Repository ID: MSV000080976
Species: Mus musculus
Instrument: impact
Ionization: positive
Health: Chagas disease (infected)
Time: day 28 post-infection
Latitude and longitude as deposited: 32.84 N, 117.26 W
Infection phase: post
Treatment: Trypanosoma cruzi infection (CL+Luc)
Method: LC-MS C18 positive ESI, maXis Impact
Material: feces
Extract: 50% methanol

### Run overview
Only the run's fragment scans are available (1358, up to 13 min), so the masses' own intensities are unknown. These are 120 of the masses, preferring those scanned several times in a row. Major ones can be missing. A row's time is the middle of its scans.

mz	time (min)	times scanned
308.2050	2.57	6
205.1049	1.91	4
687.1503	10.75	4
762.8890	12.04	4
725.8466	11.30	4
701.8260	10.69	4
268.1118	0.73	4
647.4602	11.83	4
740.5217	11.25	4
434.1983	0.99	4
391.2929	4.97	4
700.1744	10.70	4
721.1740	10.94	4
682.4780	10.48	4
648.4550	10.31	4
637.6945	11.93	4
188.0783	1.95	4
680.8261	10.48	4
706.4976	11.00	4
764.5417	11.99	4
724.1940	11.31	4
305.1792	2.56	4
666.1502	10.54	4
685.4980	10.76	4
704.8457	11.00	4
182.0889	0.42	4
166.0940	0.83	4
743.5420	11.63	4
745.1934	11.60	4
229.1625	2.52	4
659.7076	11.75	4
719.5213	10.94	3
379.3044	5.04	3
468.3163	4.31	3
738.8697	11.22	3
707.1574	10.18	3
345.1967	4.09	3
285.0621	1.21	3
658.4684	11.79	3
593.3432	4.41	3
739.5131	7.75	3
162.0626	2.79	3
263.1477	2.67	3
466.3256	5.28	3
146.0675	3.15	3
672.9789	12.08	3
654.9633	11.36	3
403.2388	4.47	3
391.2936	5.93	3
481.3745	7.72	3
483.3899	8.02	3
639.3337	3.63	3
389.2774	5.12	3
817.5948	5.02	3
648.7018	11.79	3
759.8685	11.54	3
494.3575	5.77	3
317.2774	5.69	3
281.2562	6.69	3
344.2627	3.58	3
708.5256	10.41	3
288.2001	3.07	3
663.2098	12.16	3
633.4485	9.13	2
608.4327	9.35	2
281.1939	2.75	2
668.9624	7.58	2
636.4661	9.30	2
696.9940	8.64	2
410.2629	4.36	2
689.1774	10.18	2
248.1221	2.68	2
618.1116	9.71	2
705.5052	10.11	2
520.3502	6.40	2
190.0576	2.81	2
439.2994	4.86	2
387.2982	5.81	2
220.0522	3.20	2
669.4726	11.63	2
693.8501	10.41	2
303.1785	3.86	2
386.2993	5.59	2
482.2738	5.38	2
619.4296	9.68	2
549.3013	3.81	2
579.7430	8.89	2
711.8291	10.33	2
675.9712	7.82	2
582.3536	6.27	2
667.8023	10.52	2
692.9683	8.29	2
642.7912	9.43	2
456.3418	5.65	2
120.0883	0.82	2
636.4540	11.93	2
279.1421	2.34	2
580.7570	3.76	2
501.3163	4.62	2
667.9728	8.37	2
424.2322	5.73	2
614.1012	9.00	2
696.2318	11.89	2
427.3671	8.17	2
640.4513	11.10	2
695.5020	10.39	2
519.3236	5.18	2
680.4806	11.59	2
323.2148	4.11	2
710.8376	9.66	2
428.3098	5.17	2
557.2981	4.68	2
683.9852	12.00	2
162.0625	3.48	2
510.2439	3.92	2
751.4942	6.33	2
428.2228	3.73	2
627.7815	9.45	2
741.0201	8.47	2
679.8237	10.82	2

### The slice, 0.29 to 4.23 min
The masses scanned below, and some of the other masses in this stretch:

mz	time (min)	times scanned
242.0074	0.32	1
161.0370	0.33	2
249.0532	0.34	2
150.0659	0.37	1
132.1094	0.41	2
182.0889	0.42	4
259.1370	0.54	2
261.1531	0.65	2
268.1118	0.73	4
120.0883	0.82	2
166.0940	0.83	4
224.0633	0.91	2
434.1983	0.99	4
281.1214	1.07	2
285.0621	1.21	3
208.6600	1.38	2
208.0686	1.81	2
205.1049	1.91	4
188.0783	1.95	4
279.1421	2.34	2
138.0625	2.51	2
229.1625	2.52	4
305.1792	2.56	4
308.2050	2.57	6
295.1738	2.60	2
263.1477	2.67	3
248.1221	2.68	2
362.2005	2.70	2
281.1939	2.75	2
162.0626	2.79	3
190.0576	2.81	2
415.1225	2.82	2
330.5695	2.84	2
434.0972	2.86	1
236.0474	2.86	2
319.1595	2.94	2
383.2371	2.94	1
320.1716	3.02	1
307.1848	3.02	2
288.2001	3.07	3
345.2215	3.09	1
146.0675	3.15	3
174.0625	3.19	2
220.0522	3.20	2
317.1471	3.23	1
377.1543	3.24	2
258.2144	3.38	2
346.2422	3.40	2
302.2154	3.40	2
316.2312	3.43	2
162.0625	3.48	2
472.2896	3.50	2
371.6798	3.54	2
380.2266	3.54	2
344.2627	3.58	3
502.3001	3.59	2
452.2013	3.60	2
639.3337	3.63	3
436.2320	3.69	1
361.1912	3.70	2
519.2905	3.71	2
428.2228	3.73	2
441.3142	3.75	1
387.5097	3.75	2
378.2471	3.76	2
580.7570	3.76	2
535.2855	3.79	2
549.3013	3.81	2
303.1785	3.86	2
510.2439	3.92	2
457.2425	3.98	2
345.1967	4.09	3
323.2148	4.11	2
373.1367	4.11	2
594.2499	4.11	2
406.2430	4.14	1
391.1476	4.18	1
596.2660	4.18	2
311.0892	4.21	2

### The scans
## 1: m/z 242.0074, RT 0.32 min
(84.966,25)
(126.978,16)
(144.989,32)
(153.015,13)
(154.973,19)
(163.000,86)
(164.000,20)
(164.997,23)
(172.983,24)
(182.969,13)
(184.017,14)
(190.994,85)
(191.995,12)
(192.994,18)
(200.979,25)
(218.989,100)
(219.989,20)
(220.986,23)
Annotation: Likely inorganic or metal-containing ion.

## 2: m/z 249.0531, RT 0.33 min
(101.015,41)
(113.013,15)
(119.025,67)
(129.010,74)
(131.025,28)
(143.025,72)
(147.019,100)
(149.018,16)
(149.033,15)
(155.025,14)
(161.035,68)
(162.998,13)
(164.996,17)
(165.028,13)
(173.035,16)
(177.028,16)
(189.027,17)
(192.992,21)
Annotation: Reads as calcium adduct ion (CaC11H14N2Cl+).

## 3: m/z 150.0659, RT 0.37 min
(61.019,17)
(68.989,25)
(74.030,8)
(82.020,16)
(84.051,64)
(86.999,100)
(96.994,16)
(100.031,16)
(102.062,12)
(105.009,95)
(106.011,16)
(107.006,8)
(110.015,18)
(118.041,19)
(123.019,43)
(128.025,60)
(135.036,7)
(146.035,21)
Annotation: Mass differences fit CH4O to 118.041, C2H7N to 105.009, CH4S to 102.062.

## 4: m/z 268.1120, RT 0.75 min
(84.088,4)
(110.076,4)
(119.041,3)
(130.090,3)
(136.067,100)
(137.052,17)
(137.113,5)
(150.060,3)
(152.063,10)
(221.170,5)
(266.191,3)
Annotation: Tentative formulas, best first: C12H18N3O2S+ 0.13.

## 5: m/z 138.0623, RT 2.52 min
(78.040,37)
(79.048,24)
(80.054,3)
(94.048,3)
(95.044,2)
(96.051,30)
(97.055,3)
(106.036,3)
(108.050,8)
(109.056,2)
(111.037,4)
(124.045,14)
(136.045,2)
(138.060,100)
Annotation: Mass differences fit C2H2O to 96.051, C2H4O2 to 78.040.

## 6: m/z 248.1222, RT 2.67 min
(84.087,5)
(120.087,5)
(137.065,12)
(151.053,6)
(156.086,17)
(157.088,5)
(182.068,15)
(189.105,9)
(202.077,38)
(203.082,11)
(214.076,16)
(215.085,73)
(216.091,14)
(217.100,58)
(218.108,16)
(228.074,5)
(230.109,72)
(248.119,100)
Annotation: Likely metal adduct ion.

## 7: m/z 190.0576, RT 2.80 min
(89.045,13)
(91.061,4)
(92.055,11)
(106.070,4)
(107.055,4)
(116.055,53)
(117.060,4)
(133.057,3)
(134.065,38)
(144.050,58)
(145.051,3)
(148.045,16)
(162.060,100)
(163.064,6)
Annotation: Reads as aluminium adduct ion (AlC10H11O2+).

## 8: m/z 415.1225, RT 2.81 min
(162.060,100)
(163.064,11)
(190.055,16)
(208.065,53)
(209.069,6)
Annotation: Possibly a dimer of the ion at 208.065. Tentative formulas, best first: C14H27N2O8S2+ 0.09.

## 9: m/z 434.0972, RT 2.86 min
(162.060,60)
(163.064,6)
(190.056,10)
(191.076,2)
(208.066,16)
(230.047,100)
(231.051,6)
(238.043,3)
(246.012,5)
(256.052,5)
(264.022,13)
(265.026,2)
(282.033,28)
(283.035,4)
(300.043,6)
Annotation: Tentative formulas, best first: C15H21N3O10P+ 0.09.

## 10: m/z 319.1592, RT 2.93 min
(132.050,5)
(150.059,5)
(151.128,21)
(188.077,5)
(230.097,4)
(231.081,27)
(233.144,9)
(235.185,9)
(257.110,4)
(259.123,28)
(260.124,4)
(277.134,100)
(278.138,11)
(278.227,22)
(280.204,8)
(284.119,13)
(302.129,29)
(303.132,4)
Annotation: Likely metal adduct ion.

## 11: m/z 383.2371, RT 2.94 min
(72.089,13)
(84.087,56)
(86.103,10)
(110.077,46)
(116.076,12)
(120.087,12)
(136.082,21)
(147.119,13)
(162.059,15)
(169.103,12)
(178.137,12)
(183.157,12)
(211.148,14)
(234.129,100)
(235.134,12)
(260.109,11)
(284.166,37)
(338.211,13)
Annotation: Small ions: 169.103 C13H13+.

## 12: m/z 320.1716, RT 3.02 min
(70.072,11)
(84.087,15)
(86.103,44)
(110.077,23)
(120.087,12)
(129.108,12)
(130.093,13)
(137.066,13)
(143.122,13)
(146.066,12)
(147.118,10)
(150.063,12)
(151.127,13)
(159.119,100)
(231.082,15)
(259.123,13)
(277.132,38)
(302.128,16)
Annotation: Small ions: 159.119 C12H15+, 147.118 C11H15+.

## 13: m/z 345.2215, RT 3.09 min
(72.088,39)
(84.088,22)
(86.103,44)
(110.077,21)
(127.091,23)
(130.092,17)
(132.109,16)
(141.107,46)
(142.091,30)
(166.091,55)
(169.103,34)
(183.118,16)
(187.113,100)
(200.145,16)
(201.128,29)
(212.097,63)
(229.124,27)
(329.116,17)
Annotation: Small ions: 169.103 C13H13+.

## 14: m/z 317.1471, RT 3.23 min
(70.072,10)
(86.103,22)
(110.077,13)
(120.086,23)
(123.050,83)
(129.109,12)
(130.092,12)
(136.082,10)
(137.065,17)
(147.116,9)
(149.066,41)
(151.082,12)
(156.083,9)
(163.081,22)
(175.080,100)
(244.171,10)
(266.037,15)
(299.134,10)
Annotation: Best ion formula, uncertain: C15H22N2NaO4+. This ion alone may not settle the call.

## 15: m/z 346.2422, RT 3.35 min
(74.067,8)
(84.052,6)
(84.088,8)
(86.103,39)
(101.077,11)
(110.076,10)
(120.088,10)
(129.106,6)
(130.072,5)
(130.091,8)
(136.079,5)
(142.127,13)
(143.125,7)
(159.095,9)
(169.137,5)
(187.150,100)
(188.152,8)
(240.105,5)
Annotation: Best ion formula, uncertain: C21H32NO3+. A better scan would help confirm this.
Peaks:
  m/z 187.150 C14H19+

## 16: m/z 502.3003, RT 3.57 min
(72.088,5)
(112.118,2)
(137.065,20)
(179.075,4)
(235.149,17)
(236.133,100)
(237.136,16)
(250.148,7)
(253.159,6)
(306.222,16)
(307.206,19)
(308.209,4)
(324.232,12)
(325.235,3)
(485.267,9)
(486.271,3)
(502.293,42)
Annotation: Tentative formulas, best first: C29H44NO4S+ 0.24.

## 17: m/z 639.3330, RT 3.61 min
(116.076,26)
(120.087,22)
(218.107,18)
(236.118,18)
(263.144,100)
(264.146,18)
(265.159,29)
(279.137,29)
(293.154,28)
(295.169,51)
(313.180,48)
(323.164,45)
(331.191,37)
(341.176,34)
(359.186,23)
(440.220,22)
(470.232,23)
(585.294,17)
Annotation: Best ion formula, uncertain: C30H47N4O11+. A better scan would help confirm this.
Peaks:
  m/z 236.118 C15H14N3+
  m/z 263.144 C19H19O+
  m/z 585.294 C30H41N4O8+ (loss of 3 H2O)

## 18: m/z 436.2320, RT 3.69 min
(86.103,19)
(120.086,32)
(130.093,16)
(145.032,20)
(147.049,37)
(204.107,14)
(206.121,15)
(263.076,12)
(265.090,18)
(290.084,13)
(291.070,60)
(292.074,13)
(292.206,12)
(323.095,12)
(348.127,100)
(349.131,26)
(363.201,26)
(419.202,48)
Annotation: Tentative formulas, best first: C22H34N3O4S+ 0.13.

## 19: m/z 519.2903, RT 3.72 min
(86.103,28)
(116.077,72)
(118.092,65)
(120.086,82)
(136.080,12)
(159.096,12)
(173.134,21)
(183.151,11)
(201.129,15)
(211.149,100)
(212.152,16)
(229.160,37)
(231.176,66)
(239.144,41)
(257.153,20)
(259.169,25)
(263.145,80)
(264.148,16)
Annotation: Small ions: 173.134 C13H17+.

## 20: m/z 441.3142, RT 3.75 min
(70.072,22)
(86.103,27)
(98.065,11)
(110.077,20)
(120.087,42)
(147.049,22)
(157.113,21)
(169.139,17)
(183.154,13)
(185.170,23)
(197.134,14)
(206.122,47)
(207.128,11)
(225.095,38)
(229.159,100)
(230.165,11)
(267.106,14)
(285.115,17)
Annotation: Ion C22H41N4O5+, likely [M+H]+ of C22H40N4O5; structure open. Much of the strong signal is not assigned to this ion.

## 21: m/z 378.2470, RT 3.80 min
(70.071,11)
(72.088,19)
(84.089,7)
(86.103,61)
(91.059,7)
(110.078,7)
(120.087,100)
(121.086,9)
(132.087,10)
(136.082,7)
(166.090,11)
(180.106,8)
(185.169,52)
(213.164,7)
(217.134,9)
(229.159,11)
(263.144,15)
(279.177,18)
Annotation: Small ions: 121.086 C5H13O3+.

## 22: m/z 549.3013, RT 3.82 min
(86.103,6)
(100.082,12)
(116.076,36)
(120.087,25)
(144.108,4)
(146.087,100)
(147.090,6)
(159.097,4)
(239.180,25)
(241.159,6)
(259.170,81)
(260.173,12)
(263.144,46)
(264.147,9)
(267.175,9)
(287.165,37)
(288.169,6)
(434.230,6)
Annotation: Best ion formula, uncertain: C27H41N4O8+.
Peaks:
  m/z 239.180 C18H23+
  m/z 259.170 C17H23O2+
  m/z 263.144 C19H19O+
  m/z 267.175 C19H23O+
  m/z 287.165 C18H23O3+
  m/z 434.230 C22H32N3O6+

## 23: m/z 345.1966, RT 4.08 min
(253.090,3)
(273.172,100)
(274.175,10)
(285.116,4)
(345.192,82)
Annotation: Tentative formulas, best first: C15H29N4O3S+ 0.09.

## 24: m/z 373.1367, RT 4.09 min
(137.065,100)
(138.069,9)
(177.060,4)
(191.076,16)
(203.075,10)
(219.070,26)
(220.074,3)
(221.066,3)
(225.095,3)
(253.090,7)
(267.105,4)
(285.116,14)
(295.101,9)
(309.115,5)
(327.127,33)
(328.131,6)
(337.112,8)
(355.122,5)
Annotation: Tentative formulas, best first: C17H25O7S+ 0.11.

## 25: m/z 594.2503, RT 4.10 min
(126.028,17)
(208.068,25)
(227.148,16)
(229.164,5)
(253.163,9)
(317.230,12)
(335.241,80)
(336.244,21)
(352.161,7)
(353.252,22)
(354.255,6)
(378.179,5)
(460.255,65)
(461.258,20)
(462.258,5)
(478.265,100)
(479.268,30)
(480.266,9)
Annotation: Ion C26H44NO10S2+, likely [M+H]+ of C26H43NO10S2; structure open.
Structure candidates for C26H43NO10S2 [M+H]+, most likely first:
  CC(CCC(=O)NCCS(=O)(=O)O)C1CCC2C3C(=O)CC4CC(OS(=O)(=O)O)CCC4(C)C3CC(O)C12C (in silico), p=0.04
  CC(CCC(=O)NCCS(=O)(=O)O)C1CCC2C3C(OS(=O)(=O)O)CC4CC(=O)CCC4(C)C3CC(O)C12C (in silico), p=0.03
  CC(CCC(=O)NCCS(=O)(=O)O)C1CCC2C3C(O)CC4CC(=O)CCC4(C)C3CC(OS(=O)(=O)O)C12C (in silico), p=0.03
  none of these, p=0.90
Peaks:
  m/z 227.148 C13H23OS+
  m/z 229.164 C13H25OS+
  m/z 253.163 C15H25OS+

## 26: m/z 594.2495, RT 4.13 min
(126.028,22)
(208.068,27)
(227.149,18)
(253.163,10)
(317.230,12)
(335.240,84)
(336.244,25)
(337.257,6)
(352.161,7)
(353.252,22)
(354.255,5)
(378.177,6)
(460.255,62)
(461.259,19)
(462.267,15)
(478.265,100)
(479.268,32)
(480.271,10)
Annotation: Ion C26H44NO10S2+, likely [M+H]+ of C26H43NO10S2; structure open.
Peaks:
  m/z 227.149 C13H23OS+
  m/z 253.163 C15H25OS+

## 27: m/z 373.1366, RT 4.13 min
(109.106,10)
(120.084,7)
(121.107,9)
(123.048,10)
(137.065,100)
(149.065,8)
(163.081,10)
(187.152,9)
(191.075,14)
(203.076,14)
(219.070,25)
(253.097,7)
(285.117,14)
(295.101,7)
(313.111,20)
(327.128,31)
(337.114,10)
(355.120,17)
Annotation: Reads as calcium adduct ion (CaC12H29O10+).

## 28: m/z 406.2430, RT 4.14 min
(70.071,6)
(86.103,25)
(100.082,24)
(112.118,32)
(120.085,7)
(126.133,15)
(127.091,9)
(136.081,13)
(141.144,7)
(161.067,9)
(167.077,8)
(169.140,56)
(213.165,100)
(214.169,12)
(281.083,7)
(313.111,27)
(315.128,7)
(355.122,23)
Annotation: Best ion formula, uncertain: C17H37NNaO8+. This ion alone may not settle the call. Much of the strong signal is not assigned to this ion.

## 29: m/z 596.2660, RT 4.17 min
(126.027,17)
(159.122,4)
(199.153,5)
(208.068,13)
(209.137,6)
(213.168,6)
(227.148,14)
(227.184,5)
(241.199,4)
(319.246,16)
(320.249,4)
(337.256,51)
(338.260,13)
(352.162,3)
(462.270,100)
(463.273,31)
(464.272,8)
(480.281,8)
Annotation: [M+H]+ of C26H45NO10S2; a weak lead is 3-Sulfocholyltaurine, CC(CCC(=O)NCCS(=O)(=O)O)C1CCC2C3C(O)CC4CC(OS(=O)(=O)O)CCC4(C)C3CC(O)C12C or something close to it. Class: Steroids and steroid derivatives.
Structure candidates for C26H45NO10S2 [M+H]+, most likely first:
  3-Sulfocholyltaurine, CC(CCC(=O)NCCS(=O)(=O)O)C1CCC2C3C(O)CC4CC(OS(=O)(=O)O)CCC4(C)C3CC(O)C12C, p=0.40
  CC(CCC(=O)NCCS(=O)(=O)O)C1CCC2C3C(OS(=O)(=O)O)CC4CC(O)CCC4(C)C3CC(O)C12C, p=0.13
  CC(CCC(=O)NCCS(=O)(=O)O)C1CCC2C3C(OS(=O)(=O)O)C(O)C4CC(O)CCC4(C)C3CCC12C, p=0.06
  none of these, p=0.41
Peaks:
  m/z 159.122 C9H19S+
  m/z 199.153 C12H23S+
  m/z 209.137 C13H21S+
  m/z 213.168 C13H25S+
  m/z 227.148 C13H23OS+
  m/z 227.184 C14H27S+

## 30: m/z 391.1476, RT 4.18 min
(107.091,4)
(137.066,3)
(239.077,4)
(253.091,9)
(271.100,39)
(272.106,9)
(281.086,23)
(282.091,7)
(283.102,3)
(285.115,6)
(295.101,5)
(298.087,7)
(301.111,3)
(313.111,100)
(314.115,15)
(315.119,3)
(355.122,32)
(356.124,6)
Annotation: Likely metal adduct ion.

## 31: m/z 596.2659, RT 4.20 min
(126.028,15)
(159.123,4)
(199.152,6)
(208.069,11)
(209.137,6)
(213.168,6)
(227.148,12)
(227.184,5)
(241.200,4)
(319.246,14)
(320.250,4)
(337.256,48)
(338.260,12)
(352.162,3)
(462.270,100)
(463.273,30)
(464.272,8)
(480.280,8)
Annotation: [M+H]+ of C26H45NO10S2; a weak lead is 3-Sulfocholyltaurine, CC(CCC(=O)NCCS(=O)(=O)O)C1CCC2C3C(O)CC4CC(OS(=O)(=O)O)CCC4(C)C3CC(O)C12C or something close to it.
Structure candidates for C26H45NO10S2 [M+H]+, most likely first:
  3-Sulfocholyltaurine, CC(CCC(=O)NCCS(=O)(=O)O)C1CCC2C3C(O)CC4CC(OS(=O)(=O)O)CCC4(C)C3CC(O)C12C, p=0.40
  CC(CCC(=O)NCCS(=O)(=O)O)C1CCC2C3C(OS(=O)(=O)O)CC4CC(O)CCC4(C)C3CC(O)C12C, p=0.13
  CC(CCC(=O)NCCS(=O)(=O)O)C1CCC2C3C(OS(=O)(=O)O)C(O)C4CC(O)CCC4(C)C3CCC12C, p=0.06
  none of these, p=0.41
Peaks:
  m/z 199.152 C12H23S+
  m/z 209.137 C13H21S+
  m/z 213.168 C13H25S+
  m/z 227.148 C13H23OS+
  m/z 227.184 C14H27S+

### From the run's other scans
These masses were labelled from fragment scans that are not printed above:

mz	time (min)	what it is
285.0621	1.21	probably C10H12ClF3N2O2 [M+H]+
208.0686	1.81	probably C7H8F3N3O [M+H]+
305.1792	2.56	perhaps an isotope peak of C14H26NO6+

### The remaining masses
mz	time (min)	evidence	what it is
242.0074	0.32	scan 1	probably an inorganic or metal-containing ion
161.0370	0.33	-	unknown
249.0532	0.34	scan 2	probably a calcium adduct ion
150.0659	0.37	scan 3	unknown
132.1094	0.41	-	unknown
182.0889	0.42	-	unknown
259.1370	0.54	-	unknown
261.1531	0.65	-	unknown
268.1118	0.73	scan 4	unknown
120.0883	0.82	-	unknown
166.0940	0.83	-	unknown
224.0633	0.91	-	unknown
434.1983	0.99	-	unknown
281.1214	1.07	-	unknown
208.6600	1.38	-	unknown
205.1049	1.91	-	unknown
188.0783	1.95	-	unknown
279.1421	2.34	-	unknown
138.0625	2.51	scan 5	unknown
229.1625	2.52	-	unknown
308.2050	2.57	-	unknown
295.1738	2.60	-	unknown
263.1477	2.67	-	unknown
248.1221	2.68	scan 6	probably a metal adduct ion
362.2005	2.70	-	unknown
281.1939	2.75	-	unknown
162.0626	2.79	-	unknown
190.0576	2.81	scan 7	probably an aluminium adduct ion
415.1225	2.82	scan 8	unknown
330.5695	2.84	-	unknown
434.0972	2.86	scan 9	unknown
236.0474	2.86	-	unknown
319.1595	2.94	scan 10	probably a metal adduct ion
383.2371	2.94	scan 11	unknown
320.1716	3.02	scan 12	unknown
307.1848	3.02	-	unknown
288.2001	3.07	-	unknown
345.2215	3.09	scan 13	unknown
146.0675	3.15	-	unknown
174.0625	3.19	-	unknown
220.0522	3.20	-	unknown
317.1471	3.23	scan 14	tentatively C15H22N2NaO4+
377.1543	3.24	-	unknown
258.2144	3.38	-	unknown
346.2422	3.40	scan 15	tentatively C21H32NO3+
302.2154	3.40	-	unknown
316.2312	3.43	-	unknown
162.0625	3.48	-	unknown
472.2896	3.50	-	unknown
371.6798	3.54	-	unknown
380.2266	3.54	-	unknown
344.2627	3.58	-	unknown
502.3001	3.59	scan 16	unknown
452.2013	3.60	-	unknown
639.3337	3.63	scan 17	tentatively C30H47N4O11+
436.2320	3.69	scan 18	unknown
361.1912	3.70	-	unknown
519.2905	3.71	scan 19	unknown
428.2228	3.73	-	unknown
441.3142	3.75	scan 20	probably C22H40N4O5 [M+H]+ (the spectrum may be mixed)
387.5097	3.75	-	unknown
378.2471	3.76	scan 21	unknown
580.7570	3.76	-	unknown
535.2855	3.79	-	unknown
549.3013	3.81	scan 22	tentatively C27H41N4O8+
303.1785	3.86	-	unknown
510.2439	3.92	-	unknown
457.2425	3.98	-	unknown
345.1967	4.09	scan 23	unknown
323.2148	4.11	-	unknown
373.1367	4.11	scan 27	probably a calcium adduct ion
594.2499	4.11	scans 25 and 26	probably C26H43NO10S2 [M+H]+
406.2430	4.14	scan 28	tentatively C17H37NNaO8+ (the spectrum may be mixed)
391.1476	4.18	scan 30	probably a metal adduct ion
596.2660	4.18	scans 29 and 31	tentatively 3-Sulfocholyltaurine or an isomer, C26H45NO10S2 [M+H]+
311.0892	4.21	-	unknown